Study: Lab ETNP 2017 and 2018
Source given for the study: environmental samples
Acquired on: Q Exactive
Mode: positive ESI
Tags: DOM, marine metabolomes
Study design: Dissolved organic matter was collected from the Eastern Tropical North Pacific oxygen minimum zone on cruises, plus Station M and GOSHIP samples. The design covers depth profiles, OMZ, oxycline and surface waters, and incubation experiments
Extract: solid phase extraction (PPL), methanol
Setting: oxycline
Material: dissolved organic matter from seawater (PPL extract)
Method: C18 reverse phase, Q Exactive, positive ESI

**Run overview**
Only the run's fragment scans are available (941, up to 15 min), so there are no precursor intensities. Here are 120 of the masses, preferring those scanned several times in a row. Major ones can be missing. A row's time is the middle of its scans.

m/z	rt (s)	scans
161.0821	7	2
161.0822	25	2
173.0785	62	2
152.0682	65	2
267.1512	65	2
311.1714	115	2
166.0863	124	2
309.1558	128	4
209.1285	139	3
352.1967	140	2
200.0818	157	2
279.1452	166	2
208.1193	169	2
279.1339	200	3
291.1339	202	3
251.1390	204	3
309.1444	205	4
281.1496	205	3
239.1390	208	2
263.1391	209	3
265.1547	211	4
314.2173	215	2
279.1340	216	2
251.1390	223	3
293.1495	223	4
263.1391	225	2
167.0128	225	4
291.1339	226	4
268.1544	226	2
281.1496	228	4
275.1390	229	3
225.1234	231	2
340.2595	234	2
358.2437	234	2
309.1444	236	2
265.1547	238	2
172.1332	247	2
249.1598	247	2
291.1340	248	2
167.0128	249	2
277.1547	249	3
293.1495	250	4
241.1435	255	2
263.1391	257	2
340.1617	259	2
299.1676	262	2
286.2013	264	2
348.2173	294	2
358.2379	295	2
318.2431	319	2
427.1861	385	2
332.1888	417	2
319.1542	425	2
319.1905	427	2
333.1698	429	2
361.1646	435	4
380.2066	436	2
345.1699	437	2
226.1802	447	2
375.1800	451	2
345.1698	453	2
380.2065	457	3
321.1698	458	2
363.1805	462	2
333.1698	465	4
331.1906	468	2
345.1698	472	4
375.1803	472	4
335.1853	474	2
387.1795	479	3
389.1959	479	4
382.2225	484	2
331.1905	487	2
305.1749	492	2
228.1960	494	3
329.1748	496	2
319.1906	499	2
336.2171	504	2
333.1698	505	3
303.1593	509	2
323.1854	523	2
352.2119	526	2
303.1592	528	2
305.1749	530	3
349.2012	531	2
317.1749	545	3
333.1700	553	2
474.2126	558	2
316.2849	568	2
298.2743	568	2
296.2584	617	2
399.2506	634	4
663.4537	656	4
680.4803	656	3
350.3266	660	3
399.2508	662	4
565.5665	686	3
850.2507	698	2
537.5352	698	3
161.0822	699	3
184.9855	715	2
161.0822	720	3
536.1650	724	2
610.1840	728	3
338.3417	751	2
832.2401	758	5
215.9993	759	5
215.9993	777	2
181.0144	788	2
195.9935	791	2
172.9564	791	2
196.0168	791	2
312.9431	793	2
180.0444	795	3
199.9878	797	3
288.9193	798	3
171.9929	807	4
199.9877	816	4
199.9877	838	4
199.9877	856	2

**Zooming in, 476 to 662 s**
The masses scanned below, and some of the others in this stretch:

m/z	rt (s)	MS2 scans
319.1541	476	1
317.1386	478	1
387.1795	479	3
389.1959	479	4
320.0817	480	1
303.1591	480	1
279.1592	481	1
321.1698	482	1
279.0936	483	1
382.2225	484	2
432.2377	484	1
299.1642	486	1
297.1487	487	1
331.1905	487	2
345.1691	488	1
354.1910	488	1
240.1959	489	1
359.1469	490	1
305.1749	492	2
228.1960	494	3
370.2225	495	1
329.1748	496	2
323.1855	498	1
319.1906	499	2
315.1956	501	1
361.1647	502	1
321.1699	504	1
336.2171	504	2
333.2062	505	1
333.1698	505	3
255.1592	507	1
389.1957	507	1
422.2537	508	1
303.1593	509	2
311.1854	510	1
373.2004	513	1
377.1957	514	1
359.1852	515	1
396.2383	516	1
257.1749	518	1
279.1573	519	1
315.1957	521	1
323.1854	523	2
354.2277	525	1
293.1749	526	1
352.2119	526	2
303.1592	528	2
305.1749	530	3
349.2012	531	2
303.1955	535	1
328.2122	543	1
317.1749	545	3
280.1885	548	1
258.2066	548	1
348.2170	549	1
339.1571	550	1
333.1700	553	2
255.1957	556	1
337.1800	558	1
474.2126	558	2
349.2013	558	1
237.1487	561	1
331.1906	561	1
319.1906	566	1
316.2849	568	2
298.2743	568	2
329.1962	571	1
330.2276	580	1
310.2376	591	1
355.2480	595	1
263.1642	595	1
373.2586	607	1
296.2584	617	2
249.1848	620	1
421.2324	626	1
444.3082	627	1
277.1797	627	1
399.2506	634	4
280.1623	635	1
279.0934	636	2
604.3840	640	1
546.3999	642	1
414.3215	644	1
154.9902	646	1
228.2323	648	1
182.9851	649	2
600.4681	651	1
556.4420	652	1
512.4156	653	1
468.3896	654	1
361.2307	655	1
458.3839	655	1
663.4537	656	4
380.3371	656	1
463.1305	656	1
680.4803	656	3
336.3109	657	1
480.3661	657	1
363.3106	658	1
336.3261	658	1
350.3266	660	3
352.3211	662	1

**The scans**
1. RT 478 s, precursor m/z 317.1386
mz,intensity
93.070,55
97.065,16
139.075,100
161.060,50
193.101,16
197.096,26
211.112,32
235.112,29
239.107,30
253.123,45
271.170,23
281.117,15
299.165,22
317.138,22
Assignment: The ion is C18H21O5+. Confidence 0.99.

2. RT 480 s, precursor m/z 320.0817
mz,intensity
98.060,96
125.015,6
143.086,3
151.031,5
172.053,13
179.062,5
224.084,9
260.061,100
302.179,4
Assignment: Precursor loses C2H4O2 to 260.061. Low-mass fragments fit 98.060 C5H8NO+. Formula candidates: C14H20Cl2NO3+ 0.12.

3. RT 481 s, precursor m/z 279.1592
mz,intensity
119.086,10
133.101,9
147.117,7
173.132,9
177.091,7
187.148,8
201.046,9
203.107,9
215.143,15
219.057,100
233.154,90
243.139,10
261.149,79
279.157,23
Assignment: Precursor loses H2O to 261.149, CH2O2 to 233.154, CH2O2 + H2O to 215.143. Ion C16H23O4+, likely [M+H]+ of C16H22O4; structure open. Confidence 0.93.

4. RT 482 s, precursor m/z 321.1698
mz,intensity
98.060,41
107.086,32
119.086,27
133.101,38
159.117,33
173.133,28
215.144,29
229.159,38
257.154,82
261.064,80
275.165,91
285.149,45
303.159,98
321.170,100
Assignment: Precursor loses H2O to 303.159, 2 H2O to 285.149, CH2O2 to 275.165, CH2O2 + H2O to 257.154. Ion C18H25O5+, likely [M+H]+ of C18H24O5; structure open. Confidence 0.87.

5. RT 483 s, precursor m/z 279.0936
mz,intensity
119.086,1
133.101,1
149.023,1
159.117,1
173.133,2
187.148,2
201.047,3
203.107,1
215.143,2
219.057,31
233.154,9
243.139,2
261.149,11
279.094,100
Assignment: The ion is C18H16OP+.

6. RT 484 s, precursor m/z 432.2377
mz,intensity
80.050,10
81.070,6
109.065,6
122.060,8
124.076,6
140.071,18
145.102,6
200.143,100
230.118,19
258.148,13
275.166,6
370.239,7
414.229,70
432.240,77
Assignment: The ion is C24H34NO6+. Confidence 0.91.

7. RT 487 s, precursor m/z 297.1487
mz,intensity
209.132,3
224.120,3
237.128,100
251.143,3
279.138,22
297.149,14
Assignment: The ion is C19H21O3+. Confidence 1.00.

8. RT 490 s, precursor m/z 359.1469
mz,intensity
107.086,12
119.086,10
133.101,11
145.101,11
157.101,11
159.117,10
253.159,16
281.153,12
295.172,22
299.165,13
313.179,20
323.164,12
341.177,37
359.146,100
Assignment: Best ion formula, uncertain: C18H24NaO6+. This scan alone may not settle the call. Confidence 0.77.

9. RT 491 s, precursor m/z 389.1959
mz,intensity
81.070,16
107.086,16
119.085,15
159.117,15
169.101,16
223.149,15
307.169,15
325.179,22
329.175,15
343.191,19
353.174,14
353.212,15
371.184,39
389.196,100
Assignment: Precursor loses 2 H2O to 353.174, CH2O2 to 343.191, C2H4O2 to 329.175, CH2O2 + H2O to 325.179. The ion is C22H29O6+. Confidence 0.99.

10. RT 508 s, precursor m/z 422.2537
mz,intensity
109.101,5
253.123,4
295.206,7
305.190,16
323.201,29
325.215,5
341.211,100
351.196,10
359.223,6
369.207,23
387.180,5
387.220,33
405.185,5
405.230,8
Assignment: Ion C23H36NO6+, likely [M+NH4]+ of C23H32O6; structure open. Confidence 0.98.

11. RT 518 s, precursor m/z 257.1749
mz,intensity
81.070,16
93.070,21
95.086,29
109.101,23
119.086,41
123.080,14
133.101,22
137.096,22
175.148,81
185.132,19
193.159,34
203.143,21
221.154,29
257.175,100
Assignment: Precursor loses 2 H2O to 221.154, 3 H2O to 203.143, CH2O2 + H2O to 193.159. A weak lead: FA 14:2;O2, C14H24O4, [M+H]+. Confidence 0.66.

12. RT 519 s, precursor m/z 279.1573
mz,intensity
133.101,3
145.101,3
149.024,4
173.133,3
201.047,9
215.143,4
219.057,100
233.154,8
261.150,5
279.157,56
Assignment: Elutes with scan 11, and together they fit one molecule, C14H24O4, as [M+H]+ there and [M+Na]+ here. So this ion is probably C14H24NaO4+.

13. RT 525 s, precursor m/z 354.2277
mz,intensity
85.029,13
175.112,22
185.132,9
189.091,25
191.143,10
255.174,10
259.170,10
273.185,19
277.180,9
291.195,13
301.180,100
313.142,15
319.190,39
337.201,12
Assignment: The ion is C19H32NO5+. Confidence 1.00.

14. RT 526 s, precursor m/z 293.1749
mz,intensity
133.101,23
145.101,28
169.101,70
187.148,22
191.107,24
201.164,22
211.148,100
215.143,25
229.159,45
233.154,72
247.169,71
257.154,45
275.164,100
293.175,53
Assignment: Level 3: related to the [M+H-H2O]+ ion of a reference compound, C=C1C(=O)OC2C1CCC(C)C(CCC(=O)O)C2(C)O, with +C2H4 (+28.0313 Da). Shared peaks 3, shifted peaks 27. Ion formula C17H25O4+. The formula is firmer than the structure.

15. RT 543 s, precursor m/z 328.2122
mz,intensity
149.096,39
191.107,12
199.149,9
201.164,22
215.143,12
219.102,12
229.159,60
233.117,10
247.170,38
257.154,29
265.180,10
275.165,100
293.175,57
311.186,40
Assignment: Ion C17H30NO5+, likely [M+NH4]+ of C17H26O5; structure open. Confidence 1.00.

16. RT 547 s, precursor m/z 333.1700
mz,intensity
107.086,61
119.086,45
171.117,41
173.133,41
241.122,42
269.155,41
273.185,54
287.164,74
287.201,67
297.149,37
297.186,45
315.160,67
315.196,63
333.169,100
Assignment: Precursor loses H2O to 315.160, CH2O2 to 287.164, CH2O2 + H2O to 269.155, C6H10O5 to 171.117. The ion is C19H25O5+. This scan alone may not settle the call. Confidence 0.98.

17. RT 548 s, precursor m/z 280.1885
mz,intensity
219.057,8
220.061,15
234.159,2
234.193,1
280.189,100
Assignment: The ion is C14H27NNaO3+. This ion alone may not settle the call.

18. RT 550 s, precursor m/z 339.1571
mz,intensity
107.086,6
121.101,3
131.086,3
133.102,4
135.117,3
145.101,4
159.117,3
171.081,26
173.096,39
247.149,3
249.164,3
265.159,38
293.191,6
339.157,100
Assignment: The ion is C19H24NaO4+. This ion alone may not settle the call. Confidence 0.92.

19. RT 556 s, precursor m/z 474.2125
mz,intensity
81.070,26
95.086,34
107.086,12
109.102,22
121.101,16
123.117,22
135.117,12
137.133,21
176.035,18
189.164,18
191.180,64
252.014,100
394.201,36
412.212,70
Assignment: Ion C25H32NO8+, likely [M+H]+ of C25H31NO8; structure open. Confidence 0.87. Class: Naphthopyrans.

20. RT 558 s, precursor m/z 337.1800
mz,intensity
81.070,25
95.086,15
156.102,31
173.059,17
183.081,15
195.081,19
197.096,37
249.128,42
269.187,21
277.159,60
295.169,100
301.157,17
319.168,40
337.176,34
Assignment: Precursor loses C2H2O to 295.169, C2H4O2 to 277.159. Best ion formula, uncertain: C22H25O3+. Confidence 0.72.

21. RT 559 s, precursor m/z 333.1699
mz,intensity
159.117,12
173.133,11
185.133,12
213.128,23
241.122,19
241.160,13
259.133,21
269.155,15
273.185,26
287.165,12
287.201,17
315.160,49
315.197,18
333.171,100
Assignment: Precursor loses H2O to 315.160, CH2O2 to 287.165, CH2O2 + H2O to 269.155. Ion C19H25O5+, likely [M+H]+ of C19H24O5; structure open. Confidence 0.83.
Ranked candidates for C19H24O5 [M+H]+:
- CC(C)C1OC(=O)C=C2C1=CC1OC(=O)C3(C)CCC(O)C2(C)C13, p=15%
- Gibberellin A51, C=C1CC23CC1CCC2C12CC(O)CC(C)(C(=O)O1)C2C3C(=O)O, p=4%
- none of these, p=81%

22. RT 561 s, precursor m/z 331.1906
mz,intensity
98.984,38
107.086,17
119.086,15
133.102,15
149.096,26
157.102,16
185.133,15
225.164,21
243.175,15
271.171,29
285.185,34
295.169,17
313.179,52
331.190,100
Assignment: Precursor loses 2 H2O to 295.169, CH2O2 to 285.185, C6H10O4 to 185.133. The ion is C20H27O4+. Confidence 1.00.

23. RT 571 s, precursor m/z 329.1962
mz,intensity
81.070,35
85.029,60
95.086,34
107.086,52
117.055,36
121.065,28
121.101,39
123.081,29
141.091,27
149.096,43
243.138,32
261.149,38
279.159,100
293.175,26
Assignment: The ion is C17H29O6+. Confidence 1.00.

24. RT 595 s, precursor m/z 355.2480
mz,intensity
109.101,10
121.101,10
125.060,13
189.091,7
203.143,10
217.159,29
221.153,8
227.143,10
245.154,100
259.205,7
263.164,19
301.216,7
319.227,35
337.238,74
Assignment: Precursor loses H2O to 337.238, 2 H2O to 319.227. Ion C20H35O5+, likely [M+H]+ of C20H34O5; structure open. Some main peaks are unassigned, so the spectrum may be mixed.

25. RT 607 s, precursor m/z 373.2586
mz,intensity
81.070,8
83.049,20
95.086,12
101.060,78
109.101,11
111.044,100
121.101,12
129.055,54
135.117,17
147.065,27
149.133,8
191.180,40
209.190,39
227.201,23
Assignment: Ion C20H37O6+, likely [M+H]+ of C20H36O6; structure open. Confidence 0.98.

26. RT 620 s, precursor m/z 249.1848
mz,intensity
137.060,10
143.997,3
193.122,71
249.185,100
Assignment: Precursor loses C4H8 to 193.122. [M+H]+ of C16H24O2, probably 3',5'-Bis(tert-butyl)-4'-hydroxyacetophenone, CC(=O)c1cc(C(C)(C)C)c(O)c(C(C)(C)C)c1. Confidence 0.84.
Ranked candidates for C16H24O2 [M+H]+:
- 3',5'-Bis(tert-butyl)-4'-hydroxyacetophenone, CC(=O)c1cc(C(C)(C)C)c(O)c(C(C)(C)C)c1, p=84%
- 1-(3,5-dibutyl-4-hydroxyphenyl)ethanone, CCCCc1cc(C(C)=O)cc(CCCC)c1O, p=4%
- none of these, p=12%

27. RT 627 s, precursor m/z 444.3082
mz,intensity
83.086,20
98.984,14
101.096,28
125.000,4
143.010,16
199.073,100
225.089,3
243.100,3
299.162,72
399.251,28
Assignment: Precursor loses C2H7N to 399.251. Ion C20H47NO7P+, likely [M+NH4]+ of C20H43O7P; structure open. Confidence 0.85.
Ranked candidates for C20H43O7P [M+NH4]+:
- CCCCCCOCCOP(=O)(OCCOCCCC)OCCOCCCC (in silico), p=10%
- none of these, p=90%

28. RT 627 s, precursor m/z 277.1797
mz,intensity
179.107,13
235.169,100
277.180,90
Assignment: Precursor loses C2H2O to 235.169. Ion C17H25O3+, likely [M+H]+ of C17H24O3; structure open. Confidence 0.74.
Ranked candidates for C17H24O3 [M+H]+:
- (3,6-ditert-butyl-2-formylphenyl) acetate, CC(=O)Oc1c(C(C)(C)C)ccc(C(C)(C)C)c1C=O, p=9%
- (2,6-ditert-butyl-4-formylphenyl) acetate, CC(=O)Oc1c(C(C)(C)C)cc(C=O)cc1C(C)(C)C, p=4%
- CC(=O)OC=C1C=C(C(C)(C)C)C(=O)C(C(C)(C)C)=C1, p=3%
- none of these, p=84%

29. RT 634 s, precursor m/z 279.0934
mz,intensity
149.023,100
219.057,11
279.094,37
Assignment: The ion is C18H16OP+. This scan alone may not settle the call. Some main peaks are unassigned, so the spectrum may be mixed.

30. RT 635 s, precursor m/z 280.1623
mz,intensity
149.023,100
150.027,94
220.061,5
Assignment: Ion C16H23O4+, likely [M+H]+ of C16H22O4; structure open. Confidence 0.74. Class: Benzene and substituted derivatives. The selected precursor is its M+1 isotope peak.

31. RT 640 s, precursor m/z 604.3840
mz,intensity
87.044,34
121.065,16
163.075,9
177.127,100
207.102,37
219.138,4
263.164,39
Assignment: [M+NH4]+ of C34H50O8, probably Cc1cc(CCC(=O)OCCOCCOCCOC(=O)CCc2cc(C)c(O)c(C(C)(C)C)c2)cc(C(C)(C)C)c1O. Confidence 0.85. Class: Benzene and substituted derivatives.
Ranked candidates for C34H50O8 [M+NH4]+:
- Cc1cc(CCC(=O)OCCOCCOCCOC(=O)CCc2cc(C)c(O)c(C(C)(C)C)c2)cc(C(C)(C)C)c1O, p=85%
- none of these, p=15%

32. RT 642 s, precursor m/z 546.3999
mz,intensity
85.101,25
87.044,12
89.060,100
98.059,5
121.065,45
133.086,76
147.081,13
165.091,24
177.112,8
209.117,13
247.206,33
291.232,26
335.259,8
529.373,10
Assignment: The ion is C29H56NO8+. Confidence 1.00. Class: Benzene and substituted derivatives.

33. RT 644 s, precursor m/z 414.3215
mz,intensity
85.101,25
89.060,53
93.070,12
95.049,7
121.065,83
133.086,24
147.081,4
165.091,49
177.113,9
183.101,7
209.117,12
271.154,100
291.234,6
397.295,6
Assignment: Ion C23H44NO5+, likely [M+NH4]+ of C23H40O5; structure open. Confidence 1.00.

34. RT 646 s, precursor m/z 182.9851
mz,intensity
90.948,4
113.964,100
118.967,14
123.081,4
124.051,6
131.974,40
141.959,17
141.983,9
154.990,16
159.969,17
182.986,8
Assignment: Likely inorganic or metal-containing ion. This scan alone may not settle the call. Confidence 0.78.

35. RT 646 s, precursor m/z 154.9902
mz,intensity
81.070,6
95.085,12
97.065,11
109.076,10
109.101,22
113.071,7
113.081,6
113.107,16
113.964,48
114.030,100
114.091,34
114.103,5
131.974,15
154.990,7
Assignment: Unassigned.

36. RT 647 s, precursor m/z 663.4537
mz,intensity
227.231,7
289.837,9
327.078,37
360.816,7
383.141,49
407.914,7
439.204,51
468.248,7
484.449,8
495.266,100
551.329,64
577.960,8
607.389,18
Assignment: [M+H]+ of C42H63O4P, probably Tris(2,4-di-tert-butylphenyl)phosphate, CC(C)(C)c1ccc(OP(=O)(Oc2ccc(C(C)(C)C)cc2C(C)(C)C)Oc2ccc(C(C)(C)C)cc2C(C)(C)C)c(C(C)(C)C)c1. Confidence 0.75.
Ranked candidates for C42H63O4P [M+H]+:
- Tris(2,4-di-tert-butylphenyl)phosphate, CC(C)(C)c1ccc(OP(=O)(Oc2ccc(C(C)(C)C)cc2C(C)(C)C)Oc2ccc(C(C)(C)C)cc2C(C)(C)C)c(C(C)(C)C)c1, p=75%
- tris(3,5-ditert-butylphenyl) phosphate, CC(C)(C)c1cc(OP(=O)(Oc2cc(C(C)(C)C)cc(C(C)(C)C)c2)Oc2cc(C(C)(C)C)cc(C(C)(C)C)c2)cc(C(C)(C)C)c1, p=4%
- none of these, p=21%

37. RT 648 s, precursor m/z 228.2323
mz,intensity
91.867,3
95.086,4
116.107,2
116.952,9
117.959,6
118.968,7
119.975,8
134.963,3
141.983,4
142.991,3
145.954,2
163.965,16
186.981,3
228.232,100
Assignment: The ion is C14H30NO+.

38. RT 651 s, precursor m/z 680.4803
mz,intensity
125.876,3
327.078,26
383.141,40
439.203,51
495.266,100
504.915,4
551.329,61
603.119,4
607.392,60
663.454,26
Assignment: Appears at about the same time as scan 36, and the two masses fit one molecule, C42H63O4P, as [M+H]+ there and [M+NH4]+ here. Precursor loses NH3 to 663.454. [M+NH4]+ of C42H63O4P, probably Tris(2,4-di-tert-butylphenyl)phosphate, CC(C)(C)c1ccc(OP(=O)(Oc2ccc(C(C)(C)C)cc2C(C)(C)C)Oc2ccc(C(C)(C)C)cc2C(C)(C)C)c(C(C)(C)C)c1. Confidence 0.84. Class: Organic phosphoric acids and derivatives.
Ranked candidates for C42H63O4P [M+NH4]+:
- Tris(2,4-di-tert-butylphenyl)phosphate, CC(C)(C)c1ccc(OP(=O)(Oc2ccc(C(C)(C)C)cc2C(C)(C)C)Oc2ccc(C(C)(C)C)cc2C(C)(C)C)c(C(C)(C)C)c1, p=84%
- none of these, p=16%

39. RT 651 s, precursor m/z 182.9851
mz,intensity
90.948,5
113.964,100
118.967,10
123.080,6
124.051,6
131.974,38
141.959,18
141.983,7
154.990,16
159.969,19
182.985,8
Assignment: Likely inorganic or metal-containing ion. Confidence 0.80.

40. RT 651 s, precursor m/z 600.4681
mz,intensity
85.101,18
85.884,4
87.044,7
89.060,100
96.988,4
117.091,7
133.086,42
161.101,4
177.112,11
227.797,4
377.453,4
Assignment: [M+NH4]+ of C30H62O10; probably Polidocanol, CCCCCCCCCCCCOCCOCCOCCOCCOCCOCCOCCOCCOCCO or a near isomer. Confidence 0.86. Class: Organooxygen compounds.

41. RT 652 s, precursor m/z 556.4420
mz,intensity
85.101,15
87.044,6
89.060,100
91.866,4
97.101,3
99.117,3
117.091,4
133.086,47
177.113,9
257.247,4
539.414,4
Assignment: [M+NH4]+ of C28H58O9; a weak lead is Octaethylene glycol monododecyl ether, CCCCCCCCCCCCOCCOCCOCCOCCOCCOCCOCCOCCO or something close to it. Confidence 0.58. Class: Organooxygen compounds.

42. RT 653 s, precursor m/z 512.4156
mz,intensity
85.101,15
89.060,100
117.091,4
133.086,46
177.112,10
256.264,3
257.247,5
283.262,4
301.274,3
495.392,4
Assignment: [M+NH4]+ of C26H54O8; a weak lead is Dodecylheptaglycol, CCCCCCCCCCCCOCCOCCOCCOCCOCCOCCOCCO or something close to it. Confidence 0.70. Class: Organooxygen compounds.

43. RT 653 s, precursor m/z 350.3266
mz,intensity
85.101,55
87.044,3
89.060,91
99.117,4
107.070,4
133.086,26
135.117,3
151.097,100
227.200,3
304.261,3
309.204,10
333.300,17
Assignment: Precursor loses NH3 to 333.300. [M+NH4]+ of C19H40O4; a weak lead is 2-[2-(2-tridecoxyethoxy)ethoxy]ethanol, CCCCCCCCCCCCCOCCOCCOCCO or something close to it. Confidence 0.57. Class: Organooxygen compounds.

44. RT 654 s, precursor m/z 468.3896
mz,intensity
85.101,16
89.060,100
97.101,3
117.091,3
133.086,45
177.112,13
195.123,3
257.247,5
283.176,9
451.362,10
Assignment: Ion C24H54NO7+, likely [M+NH4]+ of C24H50O7; structure open. Confidence 0.82. Class: Organooxygen compounds.
Ranked candidates for C24H50O7 [M+NH4]+:
- Hexaethylene glycol monododecyl ether, CCCCCCCCCCCCOCCOCCOCCOCCOCCOCCO, p=38%
- CCCCCCCCCCC(C)OCCOCCOCCOCCOCCOCCO (in silico), p=5%
- none of these, p=57%

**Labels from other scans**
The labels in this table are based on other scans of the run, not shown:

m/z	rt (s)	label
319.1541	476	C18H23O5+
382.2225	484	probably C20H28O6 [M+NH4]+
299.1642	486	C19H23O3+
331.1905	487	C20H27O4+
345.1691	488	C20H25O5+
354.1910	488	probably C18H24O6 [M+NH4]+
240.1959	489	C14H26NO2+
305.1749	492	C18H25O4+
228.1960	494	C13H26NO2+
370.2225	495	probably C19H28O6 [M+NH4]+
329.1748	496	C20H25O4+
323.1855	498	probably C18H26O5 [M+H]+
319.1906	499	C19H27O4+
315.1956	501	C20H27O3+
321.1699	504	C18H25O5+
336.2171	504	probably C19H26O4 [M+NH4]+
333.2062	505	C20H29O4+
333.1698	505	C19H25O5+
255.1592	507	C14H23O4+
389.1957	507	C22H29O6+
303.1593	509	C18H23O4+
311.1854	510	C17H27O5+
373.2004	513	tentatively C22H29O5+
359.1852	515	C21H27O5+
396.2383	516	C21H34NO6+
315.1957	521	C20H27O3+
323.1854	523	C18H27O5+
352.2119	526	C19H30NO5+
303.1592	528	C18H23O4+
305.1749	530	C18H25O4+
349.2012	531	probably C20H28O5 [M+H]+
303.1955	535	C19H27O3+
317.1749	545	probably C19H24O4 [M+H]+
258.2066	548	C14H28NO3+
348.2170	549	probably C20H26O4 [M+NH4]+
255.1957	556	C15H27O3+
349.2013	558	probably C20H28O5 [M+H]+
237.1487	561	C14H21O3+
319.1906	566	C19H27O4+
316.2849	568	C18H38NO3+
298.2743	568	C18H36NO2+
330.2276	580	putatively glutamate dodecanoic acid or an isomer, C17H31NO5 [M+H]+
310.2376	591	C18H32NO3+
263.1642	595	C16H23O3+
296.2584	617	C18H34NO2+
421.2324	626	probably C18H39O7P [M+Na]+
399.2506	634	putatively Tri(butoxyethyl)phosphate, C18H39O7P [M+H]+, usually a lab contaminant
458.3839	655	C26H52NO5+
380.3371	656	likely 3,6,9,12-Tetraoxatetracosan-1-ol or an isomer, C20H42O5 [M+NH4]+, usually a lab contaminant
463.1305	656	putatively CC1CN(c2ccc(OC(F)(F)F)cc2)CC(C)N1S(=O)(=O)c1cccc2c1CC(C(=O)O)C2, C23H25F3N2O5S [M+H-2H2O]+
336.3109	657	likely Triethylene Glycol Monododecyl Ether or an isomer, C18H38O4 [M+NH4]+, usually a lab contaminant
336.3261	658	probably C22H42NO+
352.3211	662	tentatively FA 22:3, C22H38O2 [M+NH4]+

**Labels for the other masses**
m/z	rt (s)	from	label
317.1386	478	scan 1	C18H21O5+
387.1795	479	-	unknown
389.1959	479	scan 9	C22H29O6+
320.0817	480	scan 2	unknown
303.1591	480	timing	probably [M+H-H2O]+ of the molecule that gives 321.1698 (C18H24O5)
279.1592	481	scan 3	probably C16H22O4 [M+H]+
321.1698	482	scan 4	probably C18H24O5 [M+H]+
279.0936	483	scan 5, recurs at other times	probably C18H16OP+ (perhaps background, or a peak's tail)
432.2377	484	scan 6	C24H34NO6+
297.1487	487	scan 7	C19H21O3+
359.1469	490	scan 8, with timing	probably [M+Na]+ of the molecule that gives 354.1910 (C18H24O6)
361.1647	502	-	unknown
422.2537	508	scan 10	probably C23H32O6 [M+NH4]+
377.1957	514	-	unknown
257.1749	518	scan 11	tentatively FA 14:2;O2, C14H24O4 [M+H]+
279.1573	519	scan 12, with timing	probably [M+Na]+ of the molecule that gives 257.1749 (tentatively FA 14:2;O2)
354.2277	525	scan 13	C19H32NO5+
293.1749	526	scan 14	C17H25O4+
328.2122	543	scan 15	probably C17H26O5 [M+NH4]+
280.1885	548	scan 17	probably C14H27NNaO3+
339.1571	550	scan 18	probably C19H24NaO4+
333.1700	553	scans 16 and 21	probably C19H24O5 [M+H]+
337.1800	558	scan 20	tentatively C22H25O3+
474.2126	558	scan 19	probably C25H31NO8 [M+H]+
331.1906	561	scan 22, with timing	probably [M+H-H2O]+ of the molecule that gives 349.2013 (C20H28O5)
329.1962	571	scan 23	C17H29O6+
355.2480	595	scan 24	probably C20H34O5 [M+H]+ (the spectrum may be mixed)
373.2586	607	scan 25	probably C20H36O6 [M+H]+
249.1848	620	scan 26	likely 3',5'-Bis(tert-butyl)-4'-hydroxyacetophenone, C16H24O2 [M+H]+, usually a lab contaminant
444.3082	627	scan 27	probably C20H43O7P [M+NH4]+
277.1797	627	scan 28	probably C17H24O3 [M+H]+
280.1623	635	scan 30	perhaps an isotope peak of C16H23O4+
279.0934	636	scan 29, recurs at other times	probably C18H16OP+ (the spectrum may be mixed) (perhaps background, or a peak's tail)
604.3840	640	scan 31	likely Cc1cc(CCC(=O)OCCOCCOCCOC(=O)CCc2cc(C)c(O)c(C(C)(C)C)c2)cc(C(C)(C)C)c1O, C34H50O8 [M+NH4]+, usually a lab contaminant
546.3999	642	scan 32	C29H56NO8+
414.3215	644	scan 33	probably C23H40O5 [M+NH4]+
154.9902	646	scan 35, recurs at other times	unknown (perhaps background, or a peak's tail)
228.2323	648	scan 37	probably C14H30NO+
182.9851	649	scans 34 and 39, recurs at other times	probably an inorganic or metal-containing ion (perhaps background, or a peak's tail)
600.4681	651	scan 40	likely Polidocanol or an isomer, C30H62O10 [M+NH4]+, usually a lab contaminant
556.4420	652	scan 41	tentatively Octaethylene glycol monododecyl ether or an isomer, C28H58O9 [M+NH4]+, usually a lab contaminant
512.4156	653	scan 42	tentatively Dodecylheptaglycol or an isomer, C26H54O8 [M+NH4]+, usually a lab contaminant
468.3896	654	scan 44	probably C24H50O7 [M+NH4]+, in a PEG-type series, so probably a contaminant
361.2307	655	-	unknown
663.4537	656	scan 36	likely Tris(2,4-di-tert-butylphenyl)phosphate, C42H63O4P [M+H]+, usually a lab contaminant
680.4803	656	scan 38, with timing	probably [M+NH4]+ of the molecule that gives 663.4537 (likely Tris(2,4-di-tert-butylphenyl)phosphate), usually a lab contaminant
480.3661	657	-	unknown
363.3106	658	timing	probably [M+H]+ of the molecule that gives 380.3371 (likely 3,6,9,12-Tetraoxatetracosan-1-ol or an isomer), usually a lab contaminant
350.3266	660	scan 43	tentatively 2-[2-(2-tridecoxyethoxy)ethoxy]ethanol or an isomer, C19H40O4 [M+NH4]+, usually a lab contaminant

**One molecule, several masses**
- At 482 s, 2 masses probably come from one molecule, C18H24O5: 321.1698 [M+H]+ and 303.1591 [M+H-H2O]+.
- At 488 s, 2 masses probably come from one molecule, C18H24O6: 354.1910 [M+NH4]+ and 359.1469 [M+Na]+.
- At 518 s, 2 masses probably come from one molecule, tentatively FA 14:2;O2 (C14H24O4): 257.1749 [M+H]+ and 279.1573 [M+Na]+.
- At 558 s, 2 masses probably come from one molecule, C20H28O5: 349.2013 [M+H]+ and 331.1906 [M+H-H2O]+.
- At 656 s, 2 masses probably come from one molecule, likely Tris(2,4-di-tert-butylphenyl)phosphate (C42H63O4P), usually a lab contaminant: 663.4537 [M+H]+ and 680.4803 [M+NH4]+.
- At 656 s, 2 masses probably come from one molecule, likely 3,6,9,12-Tetraoxatetracosan-1-ol or an isomer (C20H42O5), usually a lab contaminant: 380.3371 [M+NH4]+ and 363.3106 [M+H]+.